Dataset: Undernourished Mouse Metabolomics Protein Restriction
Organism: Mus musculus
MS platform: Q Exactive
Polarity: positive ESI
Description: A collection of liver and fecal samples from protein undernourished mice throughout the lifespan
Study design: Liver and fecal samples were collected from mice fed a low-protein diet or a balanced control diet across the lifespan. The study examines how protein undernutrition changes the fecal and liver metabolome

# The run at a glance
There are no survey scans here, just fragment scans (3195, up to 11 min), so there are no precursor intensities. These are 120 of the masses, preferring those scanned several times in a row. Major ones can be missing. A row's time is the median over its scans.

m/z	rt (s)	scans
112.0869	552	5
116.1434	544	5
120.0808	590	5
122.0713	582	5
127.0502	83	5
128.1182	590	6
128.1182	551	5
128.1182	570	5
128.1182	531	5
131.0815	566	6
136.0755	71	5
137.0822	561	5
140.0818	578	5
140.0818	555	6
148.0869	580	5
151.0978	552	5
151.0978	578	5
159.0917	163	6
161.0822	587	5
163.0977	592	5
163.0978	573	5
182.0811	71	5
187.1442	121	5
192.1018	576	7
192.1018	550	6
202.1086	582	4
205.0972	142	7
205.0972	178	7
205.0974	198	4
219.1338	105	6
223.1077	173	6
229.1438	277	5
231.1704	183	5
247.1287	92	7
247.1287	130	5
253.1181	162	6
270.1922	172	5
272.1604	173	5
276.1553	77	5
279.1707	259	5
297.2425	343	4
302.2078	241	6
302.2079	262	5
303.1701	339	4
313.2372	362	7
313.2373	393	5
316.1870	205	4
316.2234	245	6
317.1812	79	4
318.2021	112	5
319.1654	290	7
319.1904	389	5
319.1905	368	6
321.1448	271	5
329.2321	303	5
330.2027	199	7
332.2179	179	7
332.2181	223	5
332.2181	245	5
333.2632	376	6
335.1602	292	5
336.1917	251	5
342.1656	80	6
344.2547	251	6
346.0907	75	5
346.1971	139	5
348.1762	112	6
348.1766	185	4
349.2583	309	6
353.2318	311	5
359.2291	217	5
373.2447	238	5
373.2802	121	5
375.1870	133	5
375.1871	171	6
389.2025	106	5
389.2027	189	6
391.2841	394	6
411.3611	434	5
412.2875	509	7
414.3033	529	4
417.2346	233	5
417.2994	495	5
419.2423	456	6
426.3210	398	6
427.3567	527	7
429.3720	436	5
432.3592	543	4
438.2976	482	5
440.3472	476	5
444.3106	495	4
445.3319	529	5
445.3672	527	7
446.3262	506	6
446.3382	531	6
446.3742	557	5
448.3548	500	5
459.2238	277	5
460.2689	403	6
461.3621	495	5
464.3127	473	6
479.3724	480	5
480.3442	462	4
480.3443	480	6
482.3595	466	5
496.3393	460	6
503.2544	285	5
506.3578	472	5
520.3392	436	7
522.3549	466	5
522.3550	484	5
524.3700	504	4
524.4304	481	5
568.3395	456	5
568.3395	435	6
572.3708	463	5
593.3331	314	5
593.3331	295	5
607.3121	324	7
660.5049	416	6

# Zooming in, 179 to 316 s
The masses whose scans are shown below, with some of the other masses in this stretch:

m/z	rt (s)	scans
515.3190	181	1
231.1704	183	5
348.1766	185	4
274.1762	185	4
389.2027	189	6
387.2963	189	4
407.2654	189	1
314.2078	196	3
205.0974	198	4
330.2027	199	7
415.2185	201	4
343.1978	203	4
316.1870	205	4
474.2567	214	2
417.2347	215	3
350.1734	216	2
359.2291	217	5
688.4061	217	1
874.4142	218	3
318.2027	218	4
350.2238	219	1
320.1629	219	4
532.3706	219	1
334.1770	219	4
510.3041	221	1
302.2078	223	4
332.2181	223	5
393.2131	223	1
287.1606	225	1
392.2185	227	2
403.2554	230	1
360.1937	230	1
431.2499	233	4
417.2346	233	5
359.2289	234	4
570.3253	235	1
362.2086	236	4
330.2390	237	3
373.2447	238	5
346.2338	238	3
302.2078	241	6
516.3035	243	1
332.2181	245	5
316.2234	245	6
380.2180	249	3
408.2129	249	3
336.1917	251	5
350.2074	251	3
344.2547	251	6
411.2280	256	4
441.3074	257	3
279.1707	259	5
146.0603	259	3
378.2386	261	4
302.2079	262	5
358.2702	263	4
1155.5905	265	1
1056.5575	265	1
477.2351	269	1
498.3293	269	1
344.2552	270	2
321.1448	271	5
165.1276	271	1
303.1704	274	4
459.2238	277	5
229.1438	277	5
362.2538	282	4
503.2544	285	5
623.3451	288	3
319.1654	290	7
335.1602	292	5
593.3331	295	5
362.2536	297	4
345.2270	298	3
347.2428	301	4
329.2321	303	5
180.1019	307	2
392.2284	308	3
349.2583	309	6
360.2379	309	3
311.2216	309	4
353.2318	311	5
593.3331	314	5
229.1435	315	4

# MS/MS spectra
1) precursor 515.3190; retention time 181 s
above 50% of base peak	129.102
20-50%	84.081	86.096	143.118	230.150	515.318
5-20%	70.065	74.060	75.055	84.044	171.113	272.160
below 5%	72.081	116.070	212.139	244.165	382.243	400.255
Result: Tentative composition C23H43N6O7+.
Peak formulas, by exact mass:
  70.065: C4H8N+
  72.081: C4H10N+
  74.060: C3H8NO+
  75.055: C2H7N2O+
  84.044: C4H6NO+
  84.081: C5H10N+
  86.096: C5H12N+
  116.070: C5H10NO2+
  129.102: C6H13N2O+
  143.118: C7H15N2O+
  171.113: C8H15N2O2+
  212.139: C10H18N3O2+
  230.150: C10H20N3O3+
  244.165: C11H22N3O3+
  272.160: C12H22N3O4+
  515.318: C23H43N6O7+ precursor

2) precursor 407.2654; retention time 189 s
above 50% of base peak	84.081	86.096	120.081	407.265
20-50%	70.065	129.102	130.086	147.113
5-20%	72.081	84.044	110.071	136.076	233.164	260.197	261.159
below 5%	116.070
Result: Likely formula C21H34N4O4 ([M+H]+, ion C21H35N4O4+). Likely class: Polypeptides.
Peak formulas, by exact mass:
  70.065: C4H8N+
  72.081: C4H10N+
  84.044: C4H6NO+
  84.081: C5H10N+
  86.096: C5H12N+
  110.071: C5H8N3+
  120.081: C8H10N+
  129.102: C6H13N2O+
  130.086: C6H12NO2+
  136.076: C8H10NO+
  147.113: C6H15N2O2+
  233.164: C14H21N2O+
  260.197: C12H26N3O3+
  261.159: C15H21N2O2+
  407.265: C21H35N4O4+ precursor
Chance of each structure for C21H34N4O4 [M+H]+:
  phenylalanylleucyllysine, CC(C)CC(NC(=O)C(N)Cc1ccccc1)C(=O)NC(CCCCN)C(=O)O, p=0.19
  FIK, CCC(C)C(NC(=O)C(N)Cc1ccccc1)C(=O)NC(CCCCN)C(=O)O, p=0.13
  leucylphenylalanyllysine, CC(C)CC(N)C(=O)NC(Cc1ccccc1)C(=O)NC(CCCCN)C(=O)O, p=0.03
  none of these, p=0.65

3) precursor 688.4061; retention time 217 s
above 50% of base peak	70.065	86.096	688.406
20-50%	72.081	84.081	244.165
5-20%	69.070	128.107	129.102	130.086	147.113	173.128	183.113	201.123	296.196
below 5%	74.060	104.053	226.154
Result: Tentative composition C31H58N7O8S+.
Peak formulas, by exact mass:
  69.070: C5H9+
  70.065: C4H8N+
  72.081: C4H10N+
  74.060: C3H8NO+
  84.081: C5H10N+
  86.096: C5H12N+
  104.053: C4H10NS+
  128.107: C7H14NO+
  129.102: C6H13N2O+
  130.086: C6H12NO2+
  147.113: C6H15N2O2+
  173.128: C8H17N2O2+
  183.113: C9H15N2O2+
  201.123: C9H17N2O3+
  226.154: C11H20N3O2+
  244.165: C11H22N3O3+
  296.196: C15H26N3O3+
  688.406: C31H58N7O8S+ precursor
Chance of each structure for C31H57N7O8S [M+H]+:
  CCC(C)C(NC(=O)C(NC(=O)C(N)C(C)C)C(C)O)C(=O)NC(CCSC)C(=O)N1CCCC1C(=O)NC(CCCCN)C(=O)O, p=0.21
  none of these, p=0.79

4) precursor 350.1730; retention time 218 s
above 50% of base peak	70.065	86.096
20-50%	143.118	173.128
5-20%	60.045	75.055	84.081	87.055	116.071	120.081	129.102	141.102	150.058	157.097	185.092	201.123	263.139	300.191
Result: Likely formula C14H27N3O5S ([M+H]+, ion C14H28N3O5S+). Likely class: Carboxylic acids and derivatives.
Peak formulas, by exact mass:
  60.045: C2H6NO+
  70.065: C4H8N+
  75.055: C2H7N2O+
  84.081: C5H10N+
  86.096: C5H12N+
  87.055: C3H7N2O+
  116.071: C5H10NO2+
  120.081: C8H10N+
  129.102: C6H13N2O+
  141.102: C7H13N2O+
  143.118: C7H15N2O+
  150.058: C5H12NO2S+
  157.097: C7H13N2O2+
  173.128: C8H17N2O2+
  185.092: C8H13N2O3+
  201.123: C9H17N2O3+
  263.139: C14H19N2O3+
  300.191: C14H26N3O4+ loss of H2OS

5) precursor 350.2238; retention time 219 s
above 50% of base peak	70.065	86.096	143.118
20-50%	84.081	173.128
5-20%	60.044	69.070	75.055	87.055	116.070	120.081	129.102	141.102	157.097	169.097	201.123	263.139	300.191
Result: Low-mass fragments fit 173.128 C8H17N2O2+, 143.118 C7H15N2O+, 141.102 C7H13N2O+, 129.102 C6H13N2O+, 120.081 C8H10N+, 116.070 C5H10NO2+, 87.055 C3H7N2O+, 86.096 C5H12N+, 84.081 C5H10N+, 75.055 C2H7N2O+, 70.065 C4H8N+, 69.070 C5H9+, 60.044 C2H6NO+. Formula: undetermined. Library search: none.

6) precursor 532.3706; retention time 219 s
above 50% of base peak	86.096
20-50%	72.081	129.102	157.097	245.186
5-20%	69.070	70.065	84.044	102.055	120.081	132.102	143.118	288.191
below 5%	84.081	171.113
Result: Low-mass fragments fit 157.097 C7H13N2O2+, 143.118 C7H15N2O+, 132.102 C6H14NO2+, 129.102 C6H13N2O+, 120.081 C8H10N+, 102.055 C4H8NO2+, 86.096 C5H12N+, 84.044 C4H6NO+, 72.081 C4H10N+, 70.065 C4H8N+, 69.070 C5H9+. Formula: undetermined. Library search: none.

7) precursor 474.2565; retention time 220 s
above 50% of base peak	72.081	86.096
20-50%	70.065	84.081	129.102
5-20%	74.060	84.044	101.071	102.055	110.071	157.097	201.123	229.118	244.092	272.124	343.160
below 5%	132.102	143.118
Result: Tentative composition C20H36N5O8+. This scan alone may not settle the call.
Peak formulas, by exact mass:
  70.065: C4H8N+
  72.081: C4H10N+
  74.060: C3H8NO+
  84.044: C4H6NO+
  84.081: C5H10N+
  86.096: C5H12N+
  101.071: C4H9N2O+
  102.055: C4H8NO2+
  110.071: C5H8N3+
  129.102: C6H13N2O+
  132.102: C6H14NO2+
  143.118: C7H15N2O+
  157.097: C7H13N2O2+
  201.123: C9H17N2O3+
  229.118: C10H17N2O4+
  244.092: C9H14N3O5+
  272.124: C11H18N3O5+
  343.160: C14H23N4O6+

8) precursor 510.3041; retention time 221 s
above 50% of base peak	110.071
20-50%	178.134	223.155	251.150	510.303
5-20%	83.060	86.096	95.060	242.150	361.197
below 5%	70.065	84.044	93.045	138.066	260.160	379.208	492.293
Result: Likely formula C23H39N7O6 ([M+H]+, ion C23H40N7O6+).
Peak formulas, by exact mass:
  83.060: C4H7N2+
  84.044: C4H6NO+
  86.096: C5H12N+
  93.045: C5H5N2+
  95.060: C5H7N2+
  110.071: C5H8N3+
  138.066: C6H8N3O+
  178.134: C10H16N3+
  223.155: C11H19N4O+
  242.150: C11H20N3O3+
  251.150: C12H19N4O2+
  361.197: C17H25N6O3+
  492.293: C23H38N7O5+ loss of H2O
  510.303: C23H40N7O6+ precursor

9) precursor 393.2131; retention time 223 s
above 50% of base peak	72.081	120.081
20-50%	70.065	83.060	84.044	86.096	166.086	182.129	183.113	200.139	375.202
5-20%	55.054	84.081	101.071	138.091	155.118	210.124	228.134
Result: [M+H]+ of C19H28N4O5; a weak lead is Gln-Val-Phe, CC(C)C(NC(=O)C(N)CCC(N)=O)C(=O)NC(Cc1ccccc1)C(=O)O or something close to it. Likely class: Polypeptides.
Peak formulas, by exact mass:
  55.054: C4H7+
  70.065: C4H8N+
  72.081: C4H10N+
  83.060: C4H7N2+
  84.044: C4H6NO+
  84.081: C5H10N+
  86.096: C5H12N+
  101.071: C4H9N2O+
  120.081: C8H10N+
  138.091: C8H12NO+
  155.118: C8H15N2O+
  166.086: C9H12NO2+
  182.129: C9H16N3O+
  183.113: C9H15N2O2+
  200.139: C9H18N3O2+
  210.124: C10H16N3O2+
  228.134: C10H18N3O3+
  375.202: C19H27N4O4+ loss of H2O

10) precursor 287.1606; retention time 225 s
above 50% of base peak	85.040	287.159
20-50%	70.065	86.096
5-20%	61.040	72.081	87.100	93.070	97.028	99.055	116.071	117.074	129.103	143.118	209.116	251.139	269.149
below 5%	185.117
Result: Tentative composition C13H23N2O5+.
Peak formulas, by exact mass:
  70.065: C4H8N+
  72.081: C4H10N+
  85.040: C3H5N2O+
  86.096: C5H12N+
  93.070: C7H9+
  97.028: C5H5O2+
  99.055: C4H7N2O+
  116.071: C5H10NO2+
  129.103: C6H13N2O+
  143.118: C7H15N2O+
  185.117: C10H17O3+
  251.139: C13H19N2O3+ loss of 2 H2O
  269.149: C13H21N2O4+ loss of H2O
  287.159: C13H23N2O5+ precursor

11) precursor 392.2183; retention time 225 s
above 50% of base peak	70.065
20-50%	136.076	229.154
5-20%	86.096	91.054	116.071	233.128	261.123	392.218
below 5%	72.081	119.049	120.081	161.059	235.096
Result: [M+H]+ of C20H29N3O5; a weak lead is Tyr-Pro-Ile, CCC(C)C(NC(=O)C1CCCN1C(=O)C(N)Cc1ccc(O)cc1)C(=O)O or something close to it.
Peak formulas, by exact mass:
  70.065: C4H8N+
  86.096: C5H12N+
  91.054: C7H7+
  116.071: C5H10NO2+
  120.081: C8H10N+
  136.076: C8H10NO+
  229.154: C11H21N2O3+
  233.128: C13H17N2O2+
  261.123: C14H17N2O3+
  392.218: C20H30N3O5+ precursor
Chance of each structure for C20H29N3O5 [M+H]+:
  Tyr-Pro-Ile, CCC(C)C(NC(=O)C1CCCN1C(=O)C(N)Cc1ccc(O)cc1)C(=O)O, p=0.19
  Tyr-Pro-Leu, CC(C)CC(NC(=O)C1CCCN1C(=O)C(N)Cc1ccc(O)cc1)C(=O)O, p=0.18
  none of these, p=0.63

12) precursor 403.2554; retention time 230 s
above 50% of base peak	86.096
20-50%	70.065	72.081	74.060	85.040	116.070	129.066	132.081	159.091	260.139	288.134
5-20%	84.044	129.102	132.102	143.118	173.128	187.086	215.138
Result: Likely formula C18H34N4O6 ([M+H]+, ion C18H35N4O6+). This scan alone may not settle the call.
Peak formulas, by exact mass:
  70.065: C4H8N+
  72.081: C4H10N+
  74.060: C3H8NO+
  84.044: C4H6NO+
  85.040: C3H5N2O+
  86.096: C5H12N+
  116.070: C5H10NO2+
  129.066: C5H9N2O2+
  129.102: C6H13N2O+
  132.081: C9H10N+
  132.102: C6H14NO2+
  143.118: C7H15N2O+
  159.091: C10H11N2+
  173.128: C8H17N2O2+
  187.086: C11H11N2O+
  215.138: C10H19N2O3+

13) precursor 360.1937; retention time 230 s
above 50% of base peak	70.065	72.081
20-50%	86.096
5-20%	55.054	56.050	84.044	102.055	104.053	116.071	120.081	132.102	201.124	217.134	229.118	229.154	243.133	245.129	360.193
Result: Likely formula C16H29N3O4S ([M+H]+, ion C16H30N3O4S+). This scan alone may not settle the call.
Peak formulas, by exact mass:
  55.054: C4H7+
  56.050: C3H6N+
  70.065: C4H8N+
  72.081: C4H10N+
  84.044: C4H6NO+
  86.096: C5H12N+
  102.055: C4H8NO2+
  104.053: C4H10NS+
  116.071: C5H10NO2+
  120.081: C8H10N+
  132.102: C6H14NO2+
  201.124: C9H17N2O3+
  217.134: C13H17N2O+
  229.118: C10H17N2O4+
  229.154: C11H21N2O3+
  243.133: C11H19N2O4+
  245.129: C14H17N2O2+
  360.193: C16H30N3O4S+ precursor
Chance of each structure for C16H29N3O4S [M+H]+:
  Met-Ile-Pro, CCC(C)C(NC(=O)C(N)CCSC)C(=O)N1CCCC1C(=O)O, p=0.18
  none of these, p=0.82

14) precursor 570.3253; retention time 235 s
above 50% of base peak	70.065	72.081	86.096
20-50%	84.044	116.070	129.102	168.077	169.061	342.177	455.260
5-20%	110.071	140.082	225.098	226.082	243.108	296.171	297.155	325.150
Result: Tentative composition C29H48NO10+. This spectrum alone may not be enough to confirm it.
Peak formulas, by exact mass:
  296.171: C12H26NO7+
  325.150: C13H25O9+
  342.177: C13H28NO9+

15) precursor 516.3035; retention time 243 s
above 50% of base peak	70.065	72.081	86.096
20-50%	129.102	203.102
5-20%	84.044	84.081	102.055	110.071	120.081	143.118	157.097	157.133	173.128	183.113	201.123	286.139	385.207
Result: Likely formula C23H41N5O8 ([M+H]+, ion C23H42N5O8+).
Peak formulas, by exact mass:
  70.065: C4H8N+
  72.081: C4H10N+
  84.044: C4H6NO+
  84.081: C5H10N+
  86.096: C5H12N+
  102.055: C4H8NO2+
  110.071: C5H8N3+
  120.081: C8H10N+
  129.102: C6H13N2O+
  143.118: C7H15N2O+
  157.097: C7H13N2O2+
  157.133: C8H17N2O+
  173.128: C8H17N2O2+
  183.113: C9H15N2O2+
  201.123: C9H17N2O3+
  203.102: C8H15N2O4+
  286.139: C12H20N3O5+
  385.207: C17H29N4O6+

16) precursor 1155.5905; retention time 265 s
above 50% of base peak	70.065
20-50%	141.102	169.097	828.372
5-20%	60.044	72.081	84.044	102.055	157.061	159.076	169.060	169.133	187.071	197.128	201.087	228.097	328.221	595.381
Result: Low-mass fragments fit 169.133 C9H17N2O+, 169.097 C8H13N2O2+, 169.060 C7H9N2O3+, 159.076 C6H11N2O3+, 157.061 C6H9N2O3+, 141.102 C7H13N2O+, 102.055 C4H8NO2+, 84.044 C4H6NO+, 72.081 C4H10N+, 70.065 C4H8N+, 60.044 C2H6NO+. Formula: undetermined. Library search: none.

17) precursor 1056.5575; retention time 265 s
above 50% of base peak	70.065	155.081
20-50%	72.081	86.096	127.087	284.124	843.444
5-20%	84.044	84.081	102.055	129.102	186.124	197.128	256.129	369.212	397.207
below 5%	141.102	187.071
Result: Tentative composition C46H78N11O17+.
Peak formulas, by exact mass:
  70.065: C4H8N+
  72.081: C4H10N+
  84.044: C4H6NO+
  84.081: C5H10N+
  86.096: C5H12N+
  102.055: C4H8NO2+
  127.087: C6H11N2O+
  129.102: C6H13N2O+
  141.102: C7H13N2O+
  155.081: C7H11N2O2+
  186.124: C8H16N3O2+
  187.071: C7H11N2O4+
  197.128: C10H17N2O2+
  256.129: C11H18N3O4+
  284.124: C12H18N3O5+

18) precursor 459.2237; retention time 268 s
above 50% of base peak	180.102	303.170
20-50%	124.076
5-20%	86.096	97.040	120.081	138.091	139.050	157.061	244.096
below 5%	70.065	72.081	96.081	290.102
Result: Ranked ion formulas (unconfirmed): C23H31N4O6+ 0.57. If right, neutral C23H30N4O6, [M+H]+. Assuming C23H31N4O6+: fragment formulas: 303.170 C17H23N2O3+, 244.096 C14H14NO3+, 180.102 C10H14NO2+, 157.061 C6H9N2O3+, 139.050 C6H7N2O2+, 138.091 C8H12NO+, 124.076 C7H10NO+, 120.081 C8H10N+, 97.040 C4H5N2O+, 86.096 C5H12N+. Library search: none.

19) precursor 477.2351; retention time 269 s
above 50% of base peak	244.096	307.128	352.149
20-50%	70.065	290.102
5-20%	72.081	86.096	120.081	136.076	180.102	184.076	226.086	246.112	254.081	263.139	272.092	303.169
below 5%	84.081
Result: Low-mass fragments fit 136.076 C8H10NO+, 120.081 C8H10N+, 86.096 C5H12N+, 72.081 C4H10N+, 70.065 C4H8N+. Formula: undetermined. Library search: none.

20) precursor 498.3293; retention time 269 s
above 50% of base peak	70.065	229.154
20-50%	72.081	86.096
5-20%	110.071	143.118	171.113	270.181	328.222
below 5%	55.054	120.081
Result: [M+H]+ of C24H43N5O6; a weak lead is CCC(C)C(N)C(=O)NC(C(=O)N1CCCC1C(=O)NC(C(=O)NC(C)C(=O)O)C(C)C)C(C)C or something close to it. Likely class: Polypeptides.
Peak formulas, by exact mass:
  55.054: C4H7+
  70.065: C4H8N+
  72.081: C4H10N+
  86.096: C5H12N+
  110.071: C5H8N3+
  120.081: C8H10N+
  143.118: C7H15N2O+
  171.113: C8H15N2O2+
  229.154: C11H21N2O3+
  270.181: C13H24N3O3+
  328.222: C16H30N3O4+

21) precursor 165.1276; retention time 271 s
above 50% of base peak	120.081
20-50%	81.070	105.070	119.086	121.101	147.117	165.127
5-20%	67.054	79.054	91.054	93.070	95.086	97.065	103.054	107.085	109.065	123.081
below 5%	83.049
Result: Neutral losses: H2O to 147.117, C2H6O to 119.086, C4H8 to 109.065, C5H8 to 97.065. Low-mass fragments fit 147.117 C11H15+, 123.081 C8H11O+, 121.101 C9H13+, 120.081 C8H10N+, 119.086 C9H11+, 109.065 C7H9O+, 107.085 C8H11+, 105.070 C8H9+, 97.065 C6H9O+, 95.086 C7H11+, 93.070 C7H9+, 91.054 C7H7+, 81.070 C6H9+, 79.054 C6H7+, 67.054 C5H7+. Formula: undetermined. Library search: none.

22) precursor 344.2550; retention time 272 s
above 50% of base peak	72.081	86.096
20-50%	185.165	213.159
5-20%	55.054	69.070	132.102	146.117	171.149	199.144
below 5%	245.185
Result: Likely formula C17H33N3O4 ([M+H]+, ion C17H34N3O4+). Likely class: Polypeptides.
Peak formulas, by exact mass:
  55.054: C4H7+
  69.070: C5H9+
  72.081: C4H10N+
  86.096: C5H12N+
  132.102: C6H14NO2+
  146.117: C7H16NO2+
  171.149: C9H19N2O+
  185.165: C10H21N2O+
  199.144: C10H19N2O2+
  213.159: C11H21N2O2+
  245.185: C12H25N2O3+ loss of C5H9NO
Chance of each structure for C17H33N3O4 [M+H]+:
  Val-Ile-Ile, CCC(C)C(NC(=O)C(NC(=O)C(N)C(C)C)C(C)CC)C(=O)O, p=0.06
  Val-Ile-Leu, CCC(C)C(NC(=O)C(N)C(C)C)C(=O)NC(CC(C)C)C(=O)O, p=0.04
  Val-Leu-Ile, CCC(C)C(NC(=O)C(CC(C)C)NC(=O)C(N)C(C)C)C(=O)O, p=0.03
  none of these, p=0.87

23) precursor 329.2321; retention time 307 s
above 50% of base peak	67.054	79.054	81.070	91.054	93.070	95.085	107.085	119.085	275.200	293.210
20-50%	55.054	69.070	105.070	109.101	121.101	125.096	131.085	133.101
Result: Ion formula C18H33O5+; adduct and structure open.
Peak formulas, by exact mass:
  55.054: C4H7+
  67.054: C5H7+
  69.070: C5H9+
  79.054: C6H7+
  81.070: C6H9+
  91.054: C7H7+
  93.070: C7H9+
  95.085: C7H11+
  105.070: C8H9+
  107.085: C8H11+
  109.101: C8H13+
  119.085: C9H11+
  121.101: C9H13+
  125.096: C8H13O+
  131.085: C10H11+
  133.101: C10H13+
  275.200: C18H27O2+ loss of 3 H2O
  293.210: C18H29O3+ loss of 2 H2O

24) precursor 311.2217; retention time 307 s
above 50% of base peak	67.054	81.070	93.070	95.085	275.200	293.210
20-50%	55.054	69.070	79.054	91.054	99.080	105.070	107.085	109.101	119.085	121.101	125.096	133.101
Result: Ion formula C18H31O4+; adduct and structure open.
Peak formulas, by exact mass:
  55.054: C4H7+
  67.054: C5H7+
  69.070: C5H9+
  79.054: C6H7+
  81.070: C6H9+
  91.054: C7H7+
  93.070: C7H9+
  95.085: C7H11+
  99.080: C6H11O+
  105.070: C8H9+
  107.085: C8H11+
  109.101: C8H13+
  119.085: C9H11+
  121.101: C9H13+
  125.096: C8H13O+
  133.101: C10H13+
  275.200: C18H27O2+ loss of 2 H2O
  293.210: C18H29O3+ loss of H2O

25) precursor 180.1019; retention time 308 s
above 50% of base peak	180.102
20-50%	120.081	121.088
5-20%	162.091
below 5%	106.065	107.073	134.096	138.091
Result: Ion formula C10H14NO2+; adduct and structure open. Likely class: Pyridines and derivatives. May be an in-source fragment.
Peak formulas, by exact mass:
  106.065: C7H8N+ loss of C3H6O2
  120.081: C8H10N+ loss of C2H4O2
  121.088: C8H11N+•
  134.096: C9H12N+ loss of CH2O2
  162.091: C10H12NO+ loss of H2O
  180.102: C10H14NO2+ precursor

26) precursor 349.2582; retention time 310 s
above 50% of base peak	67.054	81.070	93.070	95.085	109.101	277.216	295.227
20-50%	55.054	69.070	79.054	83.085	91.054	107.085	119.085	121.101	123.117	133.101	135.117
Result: Likely formula C18H36O6 ([M+H]+, ion C18H37O6+). Likely class: Fatty Acyls.
Peak formulas, by exact mass:
  55.054: C4H7+
  67.054: C5H7+
  69.070: C5H9+
  79.054: C6H7+
  81.070: C6H9+
  83.085: C6H11+
  91.054: C7H7+
  93.070: C7H9+
  95.085: C7H11+
  107.085: C8H11+
  109.101: C8H13+
  119.085: C9H11+
  121.101: C9H13+
  123.117: C9H15+
  133.101: C10H13+
  135.117: C10H15+
  277.216: C18H29O2+
  295.227: C18H31O3+ loss of 3 H2O
Chance of each structure for C18H36O6 [M+H]+:
  9,10,12,13-Tetrahydroxyoctadecanoic acid, CCCCCC(O)C(O)CC(O)C(O)CCCCCCCC(=O)O, p=0.19
  O=C(O)CCCCCCCC(O)CCC(O)C(O)CCCCCO (in silico), p=0.05
  none of these, p=0.76

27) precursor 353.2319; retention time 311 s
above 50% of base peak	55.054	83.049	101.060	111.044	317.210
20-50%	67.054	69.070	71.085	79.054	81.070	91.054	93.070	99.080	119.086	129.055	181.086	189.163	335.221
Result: Ion formula C20H33O5+; adduct and structure open.
Peak formulas, by exact mass:
  55.054: C4H7+
  67.054: C5H7+
  69.070: C5H9+
  71.085: C5H11+
  79.054: C6H7+
  81.070: C6H9+
  83.049: C5H7O+
  91.054: C7H7+
  93.070: C7H9+
  99.080: C6H11O+
  101.060: C5H9O2+
  111.044: C6H7O2+
  119.086: C9H11+
  129.055: C6H9O3+
  181.086: C10H13O3+
  189.163: C14H21+
  317.210: C20H29O3+ loss of 2 H2O
  335.221: C20H31O4+ loss of H2O

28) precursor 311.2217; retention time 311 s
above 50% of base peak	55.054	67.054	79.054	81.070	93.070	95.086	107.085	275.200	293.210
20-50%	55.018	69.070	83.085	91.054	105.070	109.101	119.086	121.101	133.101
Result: Ion formula C18H31O4+; adduct and structure open.
Peak formulas, by exact mass:
  55.018: C3H3O+
  55.054: C4H7+
  67.054: C5H7+
  69.070: C5H9+
  79.054: C6H7+
  81.070: C6H9+
  83.085: C6H11+
  91.054: C7H7+
  93.070: C7H9+
  95.086: C7H11+
  105.070: C8H9+
  107.085: C8H11+
  109.101: C8H13+
  119.086: C9H11+
  121.101: C9H13+
  133.101: C10H13+
  275.200: C18H27O2+ loss of 2 H2O
  293.210: C18H29O3+ loss of H2O

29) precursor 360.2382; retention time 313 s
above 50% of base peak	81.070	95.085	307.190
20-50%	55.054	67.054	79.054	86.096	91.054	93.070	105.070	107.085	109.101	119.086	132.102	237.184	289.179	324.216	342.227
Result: Ion formula C18H34NO6+; adduct and structure open.
Peak formulas, by exact mass:
  55.054: C4H7+
  67.054: C5H7+
  79.054: C6H7+
  81.070: C6H9+
  91.054: C7H7+
  93.070: C7H9+
  95.085: C7H11+
  105.070: C8H9+
  107.085: C8H11+
  109.101: C8H13+
  119.086: C9H11+
  237.184: C15H25O2+
  289.179: C18H25O3+
  307.190: C18H27O4+ loss of 2 H2O + NH3
  324.216: C18H30NO4+ loss of 2 H2O
  342.227: C18H32NO5+ loss of H2O

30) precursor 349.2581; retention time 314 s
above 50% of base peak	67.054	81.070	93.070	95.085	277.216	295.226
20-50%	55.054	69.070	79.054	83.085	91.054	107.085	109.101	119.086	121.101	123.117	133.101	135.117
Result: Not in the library, but it fragments like FA 18:1;O2 offset by +34.0055 = +H2O2. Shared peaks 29, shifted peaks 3. Formula C18H36O6, [M+H]+. Treat the relationship as a lead only.
Peak formulas, by exact mass:
  55.054: C4H7+
  67.054: C5H7+
  69.070: C5H9+
  79.054: C6H7+
  81.070: C6H9+
  83.085: C6H11+
  91.054: C7H7+
  93.070: C7H9+
  95.085: C7H11+
  107.085: C8H11+
  109.101: C8H13+
  119.086: C9H11+
  121.101: C9H13+
  123.117: C9H15+
  135.117: C10H15+
  295.226: C18H31O3+ loss of 3 H2O

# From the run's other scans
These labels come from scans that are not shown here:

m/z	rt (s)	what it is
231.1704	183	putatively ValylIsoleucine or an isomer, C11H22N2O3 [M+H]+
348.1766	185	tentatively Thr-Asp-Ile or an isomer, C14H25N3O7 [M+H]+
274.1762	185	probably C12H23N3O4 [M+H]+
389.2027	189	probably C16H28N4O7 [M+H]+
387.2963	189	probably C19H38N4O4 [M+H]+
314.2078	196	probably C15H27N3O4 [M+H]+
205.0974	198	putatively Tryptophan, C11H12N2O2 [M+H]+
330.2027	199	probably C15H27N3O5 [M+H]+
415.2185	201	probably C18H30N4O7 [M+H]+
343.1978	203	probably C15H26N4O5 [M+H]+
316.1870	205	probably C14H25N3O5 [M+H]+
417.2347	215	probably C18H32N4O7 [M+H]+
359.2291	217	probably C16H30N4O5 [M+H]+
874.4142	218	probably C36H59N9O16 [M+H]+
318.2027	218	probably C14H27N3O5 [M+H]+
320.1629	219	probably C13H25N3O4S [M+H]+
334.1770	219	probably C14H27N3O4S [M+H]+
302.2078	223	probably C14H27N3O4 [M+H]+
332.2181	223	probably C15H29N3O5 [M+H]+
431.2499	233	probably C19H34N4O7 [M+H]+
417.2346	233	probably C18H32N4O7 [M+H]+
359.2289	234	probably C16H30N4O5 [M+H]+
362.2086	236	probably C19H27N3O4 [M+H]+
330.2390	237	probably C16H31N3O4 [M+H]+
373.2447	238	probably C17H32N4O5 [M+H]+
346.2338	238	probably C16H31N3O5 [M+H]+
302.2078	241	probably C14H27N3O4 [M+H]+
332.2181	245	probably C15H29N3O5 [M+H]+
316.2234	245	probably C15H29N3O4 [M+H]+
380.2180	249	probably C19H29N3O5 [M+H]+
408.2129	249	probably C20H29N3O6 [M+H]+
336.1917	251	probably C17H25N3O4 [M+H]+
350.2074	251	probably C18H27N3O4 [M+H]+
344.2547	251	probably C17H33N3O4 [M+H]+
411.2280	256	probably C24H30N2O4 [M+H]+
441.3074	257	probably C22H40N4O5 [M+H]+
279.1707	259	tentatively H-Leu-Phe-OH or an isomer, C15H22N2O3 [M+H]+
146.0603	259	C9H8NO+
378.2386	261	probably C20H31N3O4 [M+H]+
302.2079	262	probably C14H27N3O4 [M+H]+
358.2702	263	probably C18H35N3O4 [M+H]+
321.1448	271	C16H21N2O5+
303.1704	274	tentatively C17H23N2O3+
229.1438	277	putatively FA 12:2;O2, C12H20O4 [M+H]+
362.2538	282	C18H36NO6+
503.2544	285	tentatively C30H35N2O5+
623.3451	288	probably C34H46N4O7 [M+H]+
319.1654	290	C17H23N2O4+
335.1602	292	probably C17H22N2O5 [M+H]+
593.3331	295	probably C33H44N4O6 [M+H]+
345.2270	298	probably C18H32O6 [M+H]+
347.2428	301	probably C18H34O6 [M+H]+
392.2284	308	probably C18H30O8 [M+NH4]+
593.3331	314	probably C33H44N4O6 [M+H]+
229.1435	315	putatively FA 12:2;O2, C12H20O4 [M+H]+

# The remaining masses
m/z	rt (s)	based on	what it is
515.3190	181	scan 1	tentatively C23H43N6O7+
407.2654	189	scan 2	probably C21H34N4O4 [M+H]+
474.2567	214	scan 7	tentatively C20H36N5O8+
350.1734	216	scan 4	probably C14H27N3O5S [M+H]+
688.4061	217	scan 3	tentatively C31H58N7O8S+
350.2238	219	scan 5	no label
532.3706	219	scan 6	no label
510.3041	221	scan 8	probably C23H39N7O6 [M+H]+
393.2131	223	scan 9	tentatively Gln-Val-Phe or an isomer, C19H28N4O5 [M+H]+
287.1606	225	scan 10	tentatively C13H23N2O5+
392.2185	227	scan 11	tentatively Tyr-Pro-Ile or an isomer, C20H29N3O5 [M+H]+
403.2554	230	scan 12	probably C18H34N4O6 [M+H]+
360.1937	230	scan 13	probably C16H29N3O4S [M+H]+
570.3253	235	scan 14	tentatively C29H48NO10+
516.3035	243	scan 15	probably C23H41N5O8 [M+H]+
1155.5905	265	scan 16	no label
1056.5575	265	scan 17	tentatively C46H78N11O17+
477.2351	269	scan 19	no label
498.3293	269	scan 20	tentatively CCC(C)C(N)C(=O)NC(C(=O)N1CCCC1C(=O)NC(C(=O)NC(C)C(=O)O)C(C)C)C(C)C or an isomer, C24H43N5O6 [M+H]+
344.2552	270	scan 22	probably C17H33N3O4 [M+H]+
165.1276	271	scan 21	no label
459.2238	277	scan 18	no label
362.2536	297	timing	probably [M+NH4]+ of the molecule that gives 345.2270 (C18H32O6)
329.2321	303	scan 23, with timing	probably [M+H-H2O]+ of the molecule that gives 347.2428 (C18H34O6)
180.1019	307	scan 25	C10H14NO2+
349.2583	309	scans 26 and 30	probably C18H36O6 [M+H]+
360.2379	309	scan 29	C18H34NO6+
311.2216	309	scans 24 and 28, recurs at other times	C18H31O4+ (perhaps background, or a peak's tail)
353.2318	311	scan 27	C20H33O5+

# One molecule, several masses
- At 298 s, 2 masses probably come from one molecule, C18H32O6: 345.2270 [M+H]+ and 362.2536 [M+NH4]+.
- At 301 s, 2 masses probably come from one molecule, C18H34O6: 347.2428 [M+H]+ and 329.2321 [M+H-H2O]+.